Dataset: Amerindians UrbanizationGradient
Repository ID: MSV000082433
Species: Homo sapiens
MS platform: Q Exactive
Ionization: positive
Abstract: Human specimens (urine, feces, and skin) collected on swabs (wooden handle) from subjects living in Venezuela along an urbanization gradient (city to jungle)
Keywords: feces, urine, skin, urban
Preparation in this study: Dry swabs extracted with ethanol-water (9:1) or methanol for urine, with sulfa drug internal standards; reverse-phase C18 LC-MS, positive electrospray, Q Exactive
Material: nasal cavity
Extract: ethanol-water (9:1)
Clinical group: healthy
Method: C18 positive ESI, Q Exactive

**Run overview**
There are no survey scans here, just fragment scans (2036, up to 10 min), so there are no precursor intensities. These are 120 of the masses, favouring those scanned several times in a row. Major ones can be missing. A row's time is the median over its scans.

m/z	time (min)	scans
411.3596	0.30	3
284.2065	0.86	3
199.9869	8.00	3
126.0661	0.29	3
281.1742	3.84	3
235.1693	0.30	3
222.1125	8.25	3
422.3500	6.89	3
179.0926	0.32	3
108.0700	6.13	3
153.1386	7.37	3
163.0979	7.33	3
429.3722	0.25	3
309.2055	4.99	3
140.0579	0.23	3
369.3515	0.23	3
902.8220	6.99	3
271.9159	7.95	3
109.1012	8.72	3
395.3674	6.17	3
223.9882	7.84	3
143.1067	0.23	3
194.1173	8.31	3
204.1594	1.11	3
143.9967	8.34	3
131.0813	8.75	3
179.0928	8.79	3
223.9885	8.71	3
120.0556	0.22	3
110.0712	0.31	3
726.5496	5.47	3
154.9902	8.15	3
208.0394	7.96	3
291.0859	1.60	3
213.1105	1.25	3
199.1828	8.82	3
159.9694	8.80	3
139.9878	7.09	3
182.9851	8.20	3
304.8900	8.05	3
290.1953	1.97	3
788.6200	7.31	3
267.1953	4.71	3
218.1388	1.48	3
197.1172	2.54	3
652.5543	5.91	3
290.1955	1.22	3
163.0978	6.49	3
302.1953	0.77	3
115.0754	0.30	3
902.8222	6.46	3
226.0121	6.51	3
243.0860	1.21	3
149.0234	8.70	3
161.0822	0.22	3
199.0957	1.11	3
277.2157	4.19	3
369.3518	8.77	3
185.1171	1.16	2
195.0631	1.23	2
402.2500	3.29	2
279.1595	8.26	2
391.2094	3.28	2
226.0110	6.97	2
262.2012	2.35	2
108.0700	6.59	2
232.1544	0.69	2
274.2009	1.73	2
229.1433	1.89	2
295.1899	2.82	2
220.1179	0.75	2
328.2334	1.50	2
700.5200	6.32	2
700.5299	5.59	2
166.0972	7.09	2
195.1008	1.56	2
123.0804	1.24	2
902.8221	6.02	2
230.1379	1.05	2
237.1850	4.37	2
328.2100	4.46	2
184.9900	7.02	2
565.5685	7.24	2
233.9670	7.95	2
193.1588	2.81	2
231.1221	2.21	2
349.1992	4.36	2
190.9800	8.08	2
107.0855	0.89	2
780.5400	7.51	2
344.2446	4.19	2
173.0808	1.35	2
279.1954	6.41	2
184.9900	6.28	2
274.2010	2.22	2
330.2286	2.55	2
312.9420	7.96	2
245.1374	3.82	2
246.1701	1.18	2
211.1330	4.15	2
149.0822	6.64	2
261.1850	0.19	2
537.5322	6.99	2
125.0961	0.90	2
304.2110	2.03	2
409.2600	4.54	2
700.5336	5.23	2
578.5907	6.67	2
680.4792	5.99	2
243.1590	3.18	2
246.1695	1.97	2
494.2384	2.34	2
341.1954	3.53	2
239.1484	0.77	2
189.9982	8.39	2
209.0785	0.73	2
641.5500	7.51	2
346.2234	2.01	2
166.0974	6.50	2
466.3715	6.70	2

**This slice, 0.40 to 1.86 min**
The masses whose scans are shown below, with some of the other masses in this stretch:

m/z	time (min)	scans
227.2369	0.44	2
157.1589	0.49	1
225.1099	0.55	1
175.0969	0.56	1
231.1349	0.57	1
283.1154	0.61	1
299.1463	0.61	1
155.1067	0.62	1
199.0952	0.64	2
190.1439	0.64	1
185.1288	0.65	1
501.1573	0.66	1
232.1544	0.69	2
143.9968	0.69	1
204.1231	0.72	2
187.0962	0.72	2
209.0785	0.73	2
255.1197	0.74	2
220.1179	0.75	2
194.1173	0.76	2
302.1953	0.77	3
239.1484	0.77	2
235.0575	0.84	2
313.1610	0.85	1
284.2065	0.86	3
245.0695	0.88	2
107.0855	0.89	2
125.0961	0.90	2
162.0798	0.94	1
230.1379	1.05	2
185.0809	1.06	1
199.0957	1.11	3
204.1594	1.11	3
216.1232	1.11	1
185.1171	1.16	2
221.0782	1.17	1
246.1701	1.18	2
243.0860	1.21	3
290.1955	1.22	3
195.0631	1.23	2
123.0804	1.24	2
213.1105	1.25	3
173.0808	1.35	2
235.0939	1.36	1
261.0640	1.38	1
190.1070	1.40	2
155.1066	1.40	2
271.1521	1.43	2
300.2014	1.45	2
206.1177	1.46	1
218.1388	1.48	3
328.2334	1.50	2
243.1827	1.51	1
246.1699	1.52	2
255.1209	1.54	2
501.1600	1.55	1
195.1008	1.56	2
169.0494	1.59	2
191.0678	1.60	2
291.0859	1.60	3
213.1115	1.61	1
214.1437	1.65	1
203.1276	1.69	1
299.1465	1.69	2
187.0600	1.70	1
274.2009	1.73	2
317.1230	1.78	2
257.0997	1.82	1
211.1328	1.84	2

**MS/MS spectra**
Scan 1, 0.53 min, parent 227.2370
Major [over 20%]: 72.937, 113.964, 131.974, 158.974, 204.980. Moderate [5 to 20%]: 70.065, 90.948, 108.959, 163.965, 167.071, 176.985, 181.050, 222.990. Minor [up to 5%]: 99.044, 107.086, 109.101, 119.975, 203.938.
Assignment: Ion formula C15H31O+; adduct and structure open. This scan alone may not settle the call. Some main peaks are unassigned, so the spectrum may be mixed.

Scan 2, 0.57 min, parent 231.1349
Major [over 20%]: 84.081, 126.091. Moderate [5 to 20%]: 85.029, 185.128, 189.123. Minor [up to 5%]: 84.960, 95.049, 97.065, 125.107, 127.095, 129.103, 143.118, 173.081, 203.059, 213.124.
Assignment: Likely N,N'-Diacetyl-lysine, CC(=O)NCCCCC(NC(C)=O)C(=O)O (C10H18N2O4, [M+H]+). (p = 0.75). Class: Carboxylic acids and derivatives.
Fragment ions: m/z 84.081 C5H10N+ loss of C5H9NO4; m/z 85.029 C4H5O2+ loss of C6H14N2O2; m/z 126.091 C7H12NO+ loss of C3H7NO3; m/z 185.128 C9H17N2O2+ loss of CH2O2; m/z 189.123 C8H17N2O3+ loss of C2H2O
Structure candidates for C10H18N2O4 [M+H]+, most likely first: 0.75 N,N'-Diacetyl-lysine, CC(=O)NCCCCC(NC(C)=O)C(=O)O; 0.25 other

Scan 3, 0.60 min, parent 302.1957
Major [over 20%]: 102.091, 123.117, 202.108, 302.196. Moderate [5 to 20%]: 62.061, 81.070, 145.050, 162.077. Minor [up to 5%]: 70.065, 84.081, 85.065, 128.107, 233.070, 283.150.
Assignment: Tentatively CC1(C)CC(OC(=O)CCC(=O)O)CC(C)(C)N1CCO or a related isomer (C15H27NO5, [M+H]+). (p = 0.50).
Fragment ions: m/z 62.061 C2H8NO+; m/z 81.070 C6H9+; m/z 84.081 C5H10N+; m/z 102.091 C5H12NO+; m/z 123.117 C9H15+ loss of C6H13NO5; m/z 145.050 C6H9O4+ loss of C9H19NO; m/z 162.077 C6H12NO4+ loss of C9H16O; m/z 202.108 C9H16NO4+ loss of C6H12O; m/z 302.196 C15H28NO5+ (precursor)

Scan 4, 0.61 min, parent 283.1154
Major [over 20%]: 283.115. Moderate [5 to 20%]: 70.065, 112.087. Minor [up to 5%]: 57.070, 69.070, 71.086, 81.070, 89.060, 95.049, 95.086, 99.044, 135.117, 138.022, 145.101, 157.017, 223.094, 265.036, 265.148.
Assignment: Precursor loses C2H4O2 to 223.094. Small ions: 145.101 C11H13+, 135.117 C10H15+, 99.044 C5H7O2+, 95.086 C7H11+, 89.060 C4H9O2+, 81.070 C6H9+, 71.086 C5H11+, 70.065 C4H8N+, 69.070 C5H9+, 57.070 C4H9+.

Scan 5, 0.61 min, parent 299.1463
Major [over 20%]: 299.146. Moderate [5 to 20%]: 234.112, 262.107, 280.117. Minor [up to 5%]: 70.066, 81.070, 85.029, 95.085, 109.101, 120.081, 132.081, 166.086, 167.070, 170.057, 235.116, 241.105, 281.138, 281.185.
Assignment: Small ions: 132.081 C9H10N+, 120.081 C8H10N+, 109.101 C8H13+, 95.085 C7H11+, 85.029 C4H5O2+, 81.070 C6H9+, 70.066 C4H8N+.

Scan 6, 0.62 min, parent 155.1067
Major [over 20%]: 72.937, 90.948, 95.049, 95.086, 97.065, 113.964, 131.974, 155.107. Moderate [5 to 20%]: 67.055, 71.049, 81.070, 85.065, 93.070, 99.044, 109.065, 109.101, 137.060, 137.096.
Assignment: Ion C9H15O2+, likely [M+H]+ of C9H14O2; structure open. Some main peaks are unassigned, so the spectrum may be mixed.

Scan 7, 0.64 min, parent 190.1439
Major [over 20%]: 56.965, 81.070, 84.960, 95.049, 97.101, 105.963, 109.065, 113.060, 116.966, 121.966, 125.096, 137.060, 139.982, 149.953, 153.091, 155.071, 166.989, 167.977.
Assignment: Ion formula C9H20NO3+; adduct and structure open. This scan alone may not settle the call. Some main peaks are unassigned, so the spectrum may be mixed.

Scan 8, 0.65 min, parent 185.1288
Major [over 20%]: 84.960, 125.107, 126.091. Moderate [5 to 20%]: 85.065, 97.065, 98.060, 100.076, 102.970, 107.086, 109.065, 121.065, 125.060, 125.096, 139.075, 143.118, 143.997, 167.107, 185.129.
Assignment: Ion C9H17N2O2+, likely [M+H]+ of C9H16N2O2; structure open. (p = 0.76).
Fragment ions: m/z 85.065 C5H9O+ loss of C4H8N2O; m/z 97.065 C6H9O+ loss of C3H8N2O; m/z 98.060 C5H8NO+ loss of C4H9NO; m/z 100.076 C5H10NO+ loss of C4H7NO; m/z 107.086 C8H11+ loss of CH6N2O2; m/z 109.065 C7H9O+ loss of C2H8N2O; m/z 121.065 C8H9O+; m/z 125.060 C7H9O2+ loss of C2H8N2; m/z 126.091 C7H12NO+ loss of C2H5NO; m/z 139.075 C8H11O2+ loss of CH6N2; m/z 143.118 C7H15N2O+ loss of C2H2O; m/z 185.129 C9H17N2O2+ (precursor)
Structure candidates for C9H16N2O2 [M+H]+, most likely first: 0.33 N-[3-(2-oxopyrrolidin-1-yl)propyl]acetamide, CC(=O)NCCCN1CCCC1=O; 0.67 other

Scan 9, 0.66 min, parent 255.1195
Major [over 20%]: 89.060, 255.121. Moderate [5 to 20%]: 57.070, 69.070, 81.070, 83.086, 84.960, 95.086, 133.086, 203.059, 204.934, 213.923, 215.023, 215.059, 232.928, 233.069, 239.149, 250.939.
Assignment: Small ions: 95.086 C7H11+, 89.060 C4H9O2+, 83.086 C6H11+, 81.070 C6H9+, 69.070 C5H9+, 57.070 C4H9+.

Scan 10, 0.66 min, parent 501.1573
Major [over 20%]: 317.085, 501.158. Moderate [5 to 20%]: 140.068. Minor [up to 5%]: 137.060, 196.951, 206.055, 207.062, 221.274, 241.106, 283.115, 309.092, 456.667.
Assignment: Ion C20H30NaO13+, likely [M+Na]+ of C20H30O13; structure open. (p = 0.94). Class: Organooxygen compounds.
Fragment ions: m/z 137.060 C8H9O2+; m/z 206.055 C9H11NaO4+•; m/z 207.062 C9H12NaO4+; m/z 241.106 C10H18NaO5+; m/z 283.115 C12H20NaO6+; m/z 317.085 C11H18NaO9+ loss of C9H12O4; m/z 501.158 C20H30NaO13+ (precursor)

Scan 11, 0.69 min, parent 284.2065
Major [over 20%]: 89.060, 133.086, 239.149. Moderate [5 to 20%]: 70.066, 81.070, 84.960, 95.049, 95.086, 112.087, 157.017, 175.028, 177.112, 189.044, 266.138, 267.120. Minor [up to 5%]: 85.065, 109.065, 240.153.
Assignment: Ion C12H30NO6+, likely [M+NH4]+ of C12H26O6; structure open. (p = 0.86). Class: Organooxygen compounds.
Fragment ions: m/z 81.070 C6H9+; m/z 85.065 C5H9O+; m/z 89.060 C4H9O2+; m/z 95.049 C6H7O+; m/z 95.086 C7H11+; m/z 109.065 C7H9O+; m/z 239.149 C10H23O6+ loss of C2H7N
Structure candidates for C12H26O6 [M+NH4]+, most likely first: 0.54 3,6,9,12,15-Pentaoxaheptadecan-1-ol, CCOCCOCCOCCOCCOCCO; 0.46 other

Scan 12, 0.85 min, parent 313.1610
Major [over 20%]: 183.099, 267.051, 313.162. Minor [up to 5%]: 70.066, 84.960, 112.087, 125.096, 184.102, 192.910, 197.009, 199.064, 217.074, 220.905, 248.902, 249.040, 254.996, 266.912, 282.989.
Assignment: Ion C14H26NaO6+, likely [M+Na]+ of C14H26O6; structure open. (p = 0.94).
Fragment ions: m/z 183.099 C8H16NaO3+ loss of C6H10O3; m/z 313.162 C14H26NaO6+ (precursor)
Structure candidates for C14H26O6 [M+Na]+, most likely first: 0.06 ascr#14, CC(CCCCCC(=O)O)OC1OC(C)C(O)CC1O; 0.05 oscr#14, CC1OC(OCCCCCCCC(=O)O)C(O)CC1O; 0.89 other

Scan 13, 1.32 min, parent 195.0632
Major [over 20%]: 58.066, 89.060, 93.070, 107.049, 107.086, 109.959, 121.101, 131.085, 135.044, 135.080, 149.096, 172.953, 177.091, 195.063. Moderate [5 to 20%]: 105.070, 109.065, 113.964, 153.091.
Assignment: Ion formula probably C8H12NaO4+. This scan alone may not settle the call.

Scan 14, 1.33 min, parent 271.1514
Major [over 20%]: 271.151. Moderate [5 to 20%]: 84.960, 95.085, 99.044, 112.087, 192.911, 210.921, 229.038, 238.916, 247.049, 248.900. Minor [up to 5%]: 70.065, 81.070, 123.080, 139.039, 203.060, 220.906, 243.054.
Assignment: Small ions: 112.087 C5H10N3+, 95.085 C7H11+, 81.070 C6H9+, 70.065 C4H8N+.

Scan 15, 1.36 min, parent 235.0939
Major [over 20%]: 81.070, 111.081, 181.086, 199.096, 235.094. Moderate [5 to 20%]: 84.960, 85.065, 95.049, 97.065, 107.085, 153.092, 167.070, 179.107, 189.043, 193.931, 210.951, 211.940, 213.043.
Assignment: Small ions: 111.081 C7H11O+, 107.085 C8H11+, 97.065 C6H9O+, 85.065 C5H9O+, 81.070 C6H9+.

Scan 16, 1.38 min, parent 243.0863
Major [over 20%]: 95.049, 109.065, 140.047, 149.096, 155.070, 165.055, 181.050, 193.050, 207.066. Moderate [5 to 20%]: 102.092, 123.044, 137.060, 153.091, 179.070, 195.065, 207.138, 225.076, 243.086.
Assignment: Tentatively 2,3-dihydroxy-1-(4-hydroxy-3,5-dimethoxyphenyl)propan-1-one, COc1cc(C(=O)C(O)CO)cc(OC)c1O (C11H14O6, [M+H]+). (p = 0.60).
Fragment ions: m/z 95.049 C6H7O+ loss of C5H8O5; m/z 109.065 C7H9O+ loss of C4H6O5; m/z 123.044 C7H7O2+ loss of C4H8O4; m/z 137.060 C8H9O2+ loss of C3H6O4; m/z 140.047 C7H8O3+•; m/z 153.091 C9H13O2+ loss of C2H2O4; m/z 155.070 C8H11O3+ loss of C3H4O3; m/z 165.055 C9H9O3+ loss of C2H6O3; m/z 179.070 C10H11O3+ loss of CH2O2 + H2O; m/z 181.050 C9H9O4+ loss of C2H6O2; m/z 193.050 C10H9O4+; m/z 195.065 C10H11O4+ loss of CH4O2; m/z 207.066 C11H11O4+ loss of 2 H2O; m/z 225.076 C11H13O5+ loss of H2O; m/z 243.086 C11H15O6+ (precursor)
Structure candidates for C11H14O6 [M+H]+, most likely first: 0.60 2,3-dihydroxy-1-(4-hydroxy-3,5-dimethoxyphenyl)propan-1-one, COc1cc(C(=O)C(O)CO)cc(OC)c1O; 0.03 methyl 2-hydroxy-2-(4-hydroxy-3,5-dimethoxyphenyl)acetate, COC(=O)C(O)c1cc(OC)c(O)c(OC)c1; 0.37 other

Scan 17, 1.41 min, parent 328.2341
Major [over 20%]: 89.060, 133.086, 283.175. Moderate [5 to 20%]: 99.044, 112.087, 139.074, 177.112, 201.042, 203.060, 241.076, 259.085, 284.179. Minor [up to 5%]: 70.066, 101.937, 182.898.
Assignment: Tentatively CCOCCOCCOCCOCCOCCOCCO (C14H30O7, [M+NH4]+). (p = 0.61). Class: Organooxygen compounds.
Fragment ions: m/z 89.060 C4H9O2+; m/z 99.044 C5H7O2+; m/z 177.112 C8H17O4+; m/z 283.175 C12H27O7+ loss of C2H7N
Structure candidates for C14H30O7 [M+NH4]+, most likely first: 0.61 CCOCCOCCOCCOCCOCCOCCO; 0.39 other

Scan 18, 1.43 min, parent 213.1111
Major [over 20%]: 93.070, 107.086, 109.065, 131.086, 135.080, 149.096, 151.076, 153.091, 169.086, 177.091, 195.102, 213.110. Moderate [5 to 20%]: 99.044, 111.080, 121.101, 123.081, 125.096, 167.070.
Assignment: Candidate ion formulas, none certain: C11H17O4+ 0.90. If C11H17O4+: fragments: 195.102 C11H15O3+, 177.091 C11H13O2+, 169.086 C9H13O3+, 167.070 C9H11O3+, 153.091 C9H13O2+, 151.076 C9H11O2+, 149.096 C10H13O+, 135.080 C9H11O+, 131.086 C10H11+, 111.080 C7H11O+, 109.065 C7H9O+, 107.086 C8H11+, 99.044 C5H7O2+, 93.070 C7H9+. Precursor loses H2O to 195.102, 2 H2O to 177.091, C2H4O2 to 153.091, CH2O2 + H2O to 149.096.

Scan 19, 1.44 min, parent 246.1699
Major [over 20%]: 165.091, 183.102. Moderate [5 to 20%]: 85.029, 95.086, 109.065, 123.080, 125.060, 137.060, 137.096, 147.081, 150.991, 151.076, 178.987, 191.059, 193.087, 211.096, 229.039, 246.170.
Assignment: Ion formula probably C12H24NO4+. (p = 0.88).
Fragment ions: m/z 85.029 C4H5O2+ loss of C8H19NO2; m/z 95.086 C7H11+ loss of C5H13NO4; m/z 109.065 C7H9O+; m/z 125.060 C7H9O2+; m/z 137.096 C9H13O+; m/z 147.081 C10H11O+; m/z 151.076 C9H11O2+; m/z 165.091 C10H13O2+; m/z 183.102 C10H15O3+; m/z 246.170 C12H24NO4+ (precursor)

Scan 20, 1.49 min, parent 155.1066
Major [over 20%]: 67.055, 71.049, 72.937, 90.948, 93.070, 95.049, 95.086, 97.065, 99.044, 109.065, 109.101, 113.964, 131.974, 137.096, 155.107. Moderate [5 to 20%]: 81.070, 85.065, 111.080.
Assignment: Ion formula C9H15O2+; adduct and structure open. Possibly formed in the source. (p = 1.00).
Fragment ions: m/z 67.055 C5H7+ loss of C4H8O2; m/z 71.049 C4H7O+ loss of C5H8O; m/z 81.070 C6H9+ loss of C3H6O2; m/z 85.065 C5H9O+ loss of C4H6O; m/z 93.070 C7H9+ loss of C2H6O2; m/z 95.049 C6H7O+ loss of C3H8O; m/z 95.086 C7H11+ loss of C2H4O2; m/z 97.065 C6H9O+ loss of C3H6O; m/z 99.044 C5H7O2+ loss of C4H8; m/z 109.065 C7H9O+ loss of C2H6O; m/z 109.101 C8H13+ loss of CH2O2; m/z 111.080 C7H11O+ loss of C2H4O; m/z 137.096 C9H13O+ loss of H2O; m/z 155.107 C9H15O2+ (precursor)

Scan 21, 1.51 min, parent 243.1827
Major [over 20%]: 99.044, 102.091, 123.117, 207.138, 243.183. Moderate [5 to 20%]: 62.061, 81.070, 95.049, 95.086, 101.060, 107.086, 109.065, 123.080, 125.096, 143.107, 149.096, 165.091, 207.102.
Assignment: Small ions: 123.117 C9H15+, 107.086 C8H11+, 95.086 C7H11+, 81.070 C6H9+, 62.061 C2H8NO+.

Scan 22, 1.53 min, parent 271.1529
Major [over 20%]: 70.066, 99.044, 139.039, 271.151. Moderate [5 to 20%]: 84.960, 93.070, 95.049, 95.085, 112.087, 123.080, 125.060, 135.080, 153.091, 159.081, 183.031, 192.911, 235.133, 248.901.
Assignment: Small ions: 139.039 C7H7O3+, 112.087 C5H10N3+, 95.085 C7H11+, 93.070 C7H9+, 70.066 C4H8N+.

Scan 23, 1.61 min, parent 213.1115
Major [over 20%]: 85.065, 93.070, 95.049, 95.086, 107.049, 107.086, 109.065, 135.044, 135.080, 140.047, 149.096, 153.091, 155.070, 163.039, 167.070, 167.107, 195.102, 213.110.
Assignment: Precursor loses H2O to 195.102, C2H6O to 167.070, C2H4O2 to 153.091, CH2O2 + H2O to 149.096. Small ions: 155.070 C8H11O3+, 107.086 C8H11+, 107.049 C7H7O+, 95.086 C7H11+, 95.049 C6H7O+, 93.070 C7H9+, 85.065 C5H9O+.

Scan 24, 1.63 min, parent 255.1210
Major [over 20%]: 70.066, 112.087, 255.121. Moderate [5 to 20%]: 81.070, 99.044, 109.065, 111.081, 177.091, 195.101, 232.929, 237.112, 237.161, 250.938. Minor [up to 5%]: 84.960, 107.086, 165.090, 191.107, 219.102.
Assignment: Precursor loses C2H4O2 to 195.101. Small ions: 111.081 C7H11O+, 107.086 C8H11+, 81.070 C6H9+, 70.066 C4H8N+.

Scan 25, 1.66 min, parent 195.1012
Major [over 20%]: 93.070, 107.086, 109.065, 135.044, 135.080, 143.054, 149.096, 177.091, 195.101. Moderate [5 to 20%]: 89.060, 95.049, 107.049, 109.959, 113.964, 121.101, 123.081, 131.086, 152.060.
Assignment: Ion C11H15O3+, likely [M+H]+ of C11H14O3; structure open. (p = 0.79).
Fragment ions: m/z 93.070 C7H9+ loss of C4H6O3; m/z 95.049 C6H7O+ loss of C5H8O2; m/z 107.049 C7H7O+ loss of C4H8O2; m/z 107.086 C8H11+ loss of C3H4O3; m/z 109.065 C7H9O+ loss of C4H6O2; m/z 131.086 C10H11+ loss of CH2O2 + H2O; m/z 135.044 C8H7O2+ loss of C3H8O; m/z 135.080 C9H11O+ loss of C2H4O2; m/z 149.096 C10H13O+ loss of CH2O2; m/z 177.091 C11H13O2+ loss of H2O; m/z 195.101 C11H15O3+ (precursor)

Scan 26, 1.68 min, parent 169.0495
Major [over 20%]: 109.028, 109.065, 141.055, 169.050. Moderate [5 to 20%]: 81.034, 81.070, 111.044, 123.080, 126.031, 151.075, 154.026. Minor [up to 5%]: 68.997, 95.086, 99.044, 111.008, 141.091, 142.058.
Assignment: Ion C8H9O4+, likely [M+H]+ of C8H8O4; structure open. (p = 0.82).
Fragment ions: m/z 81.034 C5H5O+ loss of C3H4O3; m/z 81.070 C6H9+ loss of C2O4; m/z 109.028 C6H5O2+ loss of C2H4O2; m/z 111.008 C5H3O3+ loss of C3H6O; m/z 111.044 C6H7O2+ loss of C2H2O2; m/z 126.031 C6H6O3+•; m/z 141.055 C7H9O3+ loss of CO; m/z 169.050 C8H9O4+ (precursor)

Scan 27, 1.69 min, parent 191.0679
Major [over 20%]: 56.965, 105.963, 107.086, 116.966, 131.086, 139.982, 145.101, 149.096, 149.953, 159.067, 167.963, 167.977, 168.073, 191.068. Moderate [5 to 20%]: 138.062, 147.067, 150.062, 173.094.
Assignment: Ion formula probably C9H12NaO3+. This scan alone may not settle the call. Some main peaks are unassigned, so the spectrum may be mixed.

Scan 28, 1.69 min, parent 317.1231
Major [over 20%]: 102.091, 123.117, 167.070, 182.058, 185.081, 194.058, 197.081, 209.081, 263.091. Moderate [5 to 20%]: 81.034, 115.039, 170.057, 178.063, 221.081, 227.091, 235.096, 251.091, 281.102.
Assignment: Ion C14H21O8+, likely [M+H]+ of C14H20O8; structure open. (p = 0.95).
Fragment ions: m/z 81.034 C5H5O+; m/z 115.039 C5H7O3+; m/z 123.117 C9H15+ loss of C5H6O8; m/z 167.070 C9H11O3+ loss of C5H10O5; m/z 170.057 C8H10O4+•; m/z 178.063 C10H10O3+•; m/z 182.058 C9H10O4+•; m/z 185.081 C9H13O4+ loss of C5H8O4; m/z 194.058 C10H10O4+•; m/z 197.081 C10H13O4+ loss of C4H8O4; m/z 209.081 C11H13O4+ loss of C3H8O4; m/z 221.081 C12H13O4+; m/z 227.091 C11H15O5+ loss of C3H6O3; m/z 235.096 C13H15O4+; m/z 251.091 C13H15O5+; m/z 263.091 C14H15O5+ loss of 3 H2O; m/z 281.102 C14H17O6+ loss of 2 H2O

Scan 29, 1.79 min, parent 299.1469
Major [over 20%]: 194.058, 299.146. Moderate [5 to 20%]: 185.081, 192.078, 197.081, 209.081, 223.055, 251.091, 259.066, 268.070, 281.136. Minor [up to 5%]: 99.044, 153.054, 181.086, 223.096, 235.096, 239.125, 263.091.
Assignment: Precursor loses H2O to 281.136, C2H4O2 to 239.125.

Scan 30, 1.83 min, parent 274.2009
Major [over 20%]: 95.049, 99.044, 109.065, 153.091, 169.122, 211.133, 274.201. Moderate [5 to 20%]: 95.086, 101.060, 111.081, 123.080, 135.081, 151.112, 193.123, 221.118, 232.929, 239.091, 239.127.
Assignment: Ion formula C14H28NO4+; adduct and structure open. This scan alone may not settle the call. (p = 0.95).
Fragment ions: m/z 95.049 C6H7O+; m/z 95.086 C7H11+ loss of C7H17NO4; m/z 99.044 C5H7O2+ loss of C9H21NO2; m/z 101.060 C5H9O2+ loss of C9H19NO2; m/z 109.065 C7H9O+; m/z 111.081 C7H11O+ loss of C7H17NO3; m/z 135.081 C9H11O+; m/z 169.122 C10H17O2+ loss of C4H11NO2; m/z 193.123 C12H17O2+; m/z 211.133 C12H19O3+; m/z 274.201 C14H28NO4+ (precursor)

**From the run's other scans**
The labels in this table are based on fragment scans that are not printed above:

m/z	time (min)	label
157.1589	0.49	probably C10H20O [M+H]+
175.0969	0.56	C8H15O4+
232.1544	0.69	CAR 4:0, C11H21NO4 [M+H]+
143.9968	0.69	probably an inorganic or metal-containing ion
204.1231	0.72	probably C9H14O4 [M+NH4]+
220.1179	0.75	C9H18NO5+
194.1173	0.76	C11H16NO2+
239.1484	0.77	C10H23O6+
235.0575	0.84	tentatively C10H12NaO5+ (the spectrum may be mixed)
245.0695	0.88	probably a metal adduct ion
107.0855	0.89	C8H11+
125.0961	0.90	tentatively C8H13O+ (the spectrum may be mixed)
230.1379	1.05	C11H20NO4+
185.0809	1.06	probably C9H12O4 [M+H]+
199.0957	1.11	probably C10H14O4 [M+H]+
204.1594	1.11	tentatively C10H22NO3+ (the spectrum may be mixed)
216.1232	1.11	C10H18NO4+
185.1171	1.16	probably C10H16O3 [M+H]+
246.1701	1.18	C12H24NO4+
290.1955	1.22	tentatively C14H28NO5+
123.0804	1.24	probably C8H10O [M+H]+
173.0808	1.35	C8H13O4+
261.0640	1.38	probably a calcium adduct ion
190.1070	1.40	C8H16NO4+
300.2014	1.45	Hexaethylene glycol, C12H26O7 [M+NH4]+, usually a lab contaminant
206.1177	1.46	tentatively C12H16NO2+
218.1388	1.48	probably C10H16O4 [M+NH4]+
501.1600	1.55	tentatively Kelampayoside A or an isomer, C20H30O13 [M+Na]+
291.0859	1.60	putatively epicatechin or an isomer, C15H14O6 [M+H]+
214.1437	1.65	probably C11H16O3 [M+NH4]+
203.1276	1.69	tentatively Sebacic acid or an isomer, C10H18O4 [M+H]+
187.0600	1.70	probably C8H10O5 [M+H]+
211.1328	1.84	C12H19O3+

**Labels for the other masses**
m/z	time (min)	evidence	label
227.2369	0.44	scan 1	probably C15H31O+ (the spectrum may be mixed)
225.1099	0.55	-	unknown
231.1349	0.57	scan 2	likely N,N'-Diacetyl-lysine, C10H18N2O4 [M+H]+
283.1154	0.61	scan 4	unknown
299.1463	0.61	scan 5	unknown
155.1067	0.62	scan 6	probably C9H14O2 [M+H]+ (the spectrum may be mixed)
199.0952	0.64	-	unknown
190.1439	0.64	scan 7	probably C9H20NO3+ (the spectrum may be mixed)
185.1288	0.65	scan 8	probably C9H16N2O2 [M+H]+
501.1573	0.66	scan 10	probably C20H30O13 [M+Na]+
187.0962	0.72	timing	probably [M+H]+ of the molecule that gives 204.1231 (C9H14O4)
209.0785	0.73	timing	probably [M+Na]+ of the molecule that gives 204.1231 (C9H14O4)
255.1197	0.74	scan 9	unknown
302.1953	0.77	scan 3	tentatively CC1(C)CC(OC(=O)CCC(=O)O)CC(C)(C)N1CCO or an isomer, C15H27NO5 [M+H]+, usually a lab contaminant
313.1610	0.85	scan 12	probably C14H26O6 [M+Na]+
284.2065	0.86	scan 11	probably C12H26O6 [M+NH4]+
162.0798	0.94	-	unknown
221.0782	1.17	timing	probably [M+Na]+ of the molecule that gives 199.0957 (C10H14O4)
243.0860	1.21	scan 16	tentatively 2,3-dihydroxy-1-(4-hydroxy-3,5-dimethoxyphenyl)propan-1-one, C11H14O6 [M+H]+
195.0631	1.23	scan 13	tentatively C8H12NaO4+
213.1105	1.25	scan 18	unknown
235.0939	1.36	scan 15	unknown
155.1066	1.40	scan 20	C9H15O2+
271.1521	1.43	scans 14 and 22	unknown
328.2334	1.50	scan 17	tentatively CCOCCOCCOCCOCCOCCOCCO, C14H30O7 [M+NH4]+, usually a lab contaminant
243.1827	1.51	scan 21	unknown
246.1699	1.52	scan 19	tentatively C12H24NO4+
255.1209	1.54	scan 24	unknown
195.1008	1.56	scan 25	probably C11H14O3 [M+H]+
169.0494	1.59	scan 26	probably C8H8O4 [M+H]+
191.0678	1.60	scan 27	tentatively C9H12NaO3+ (the spectrum may be mixed)
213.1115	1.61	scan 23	unknown
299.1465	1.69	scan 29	unknown
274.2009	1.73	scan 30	probably C14H28NO4+
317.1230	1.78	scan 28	probably C14H20O8 [M+H]+
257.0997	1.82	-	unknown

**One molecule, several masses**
- At 0.72 min, 3 masses probably come from one molecule, C9H14O4: 204.1231 [M+NH4]+, 187.0962 [M+H]+ and 209.0785 [M+Na]+.
- At 1.11 min, 2 masses probably come from one molecule, C10H14O4: 199.0957 [M+H]+ and 221.0782 [M+Na]+.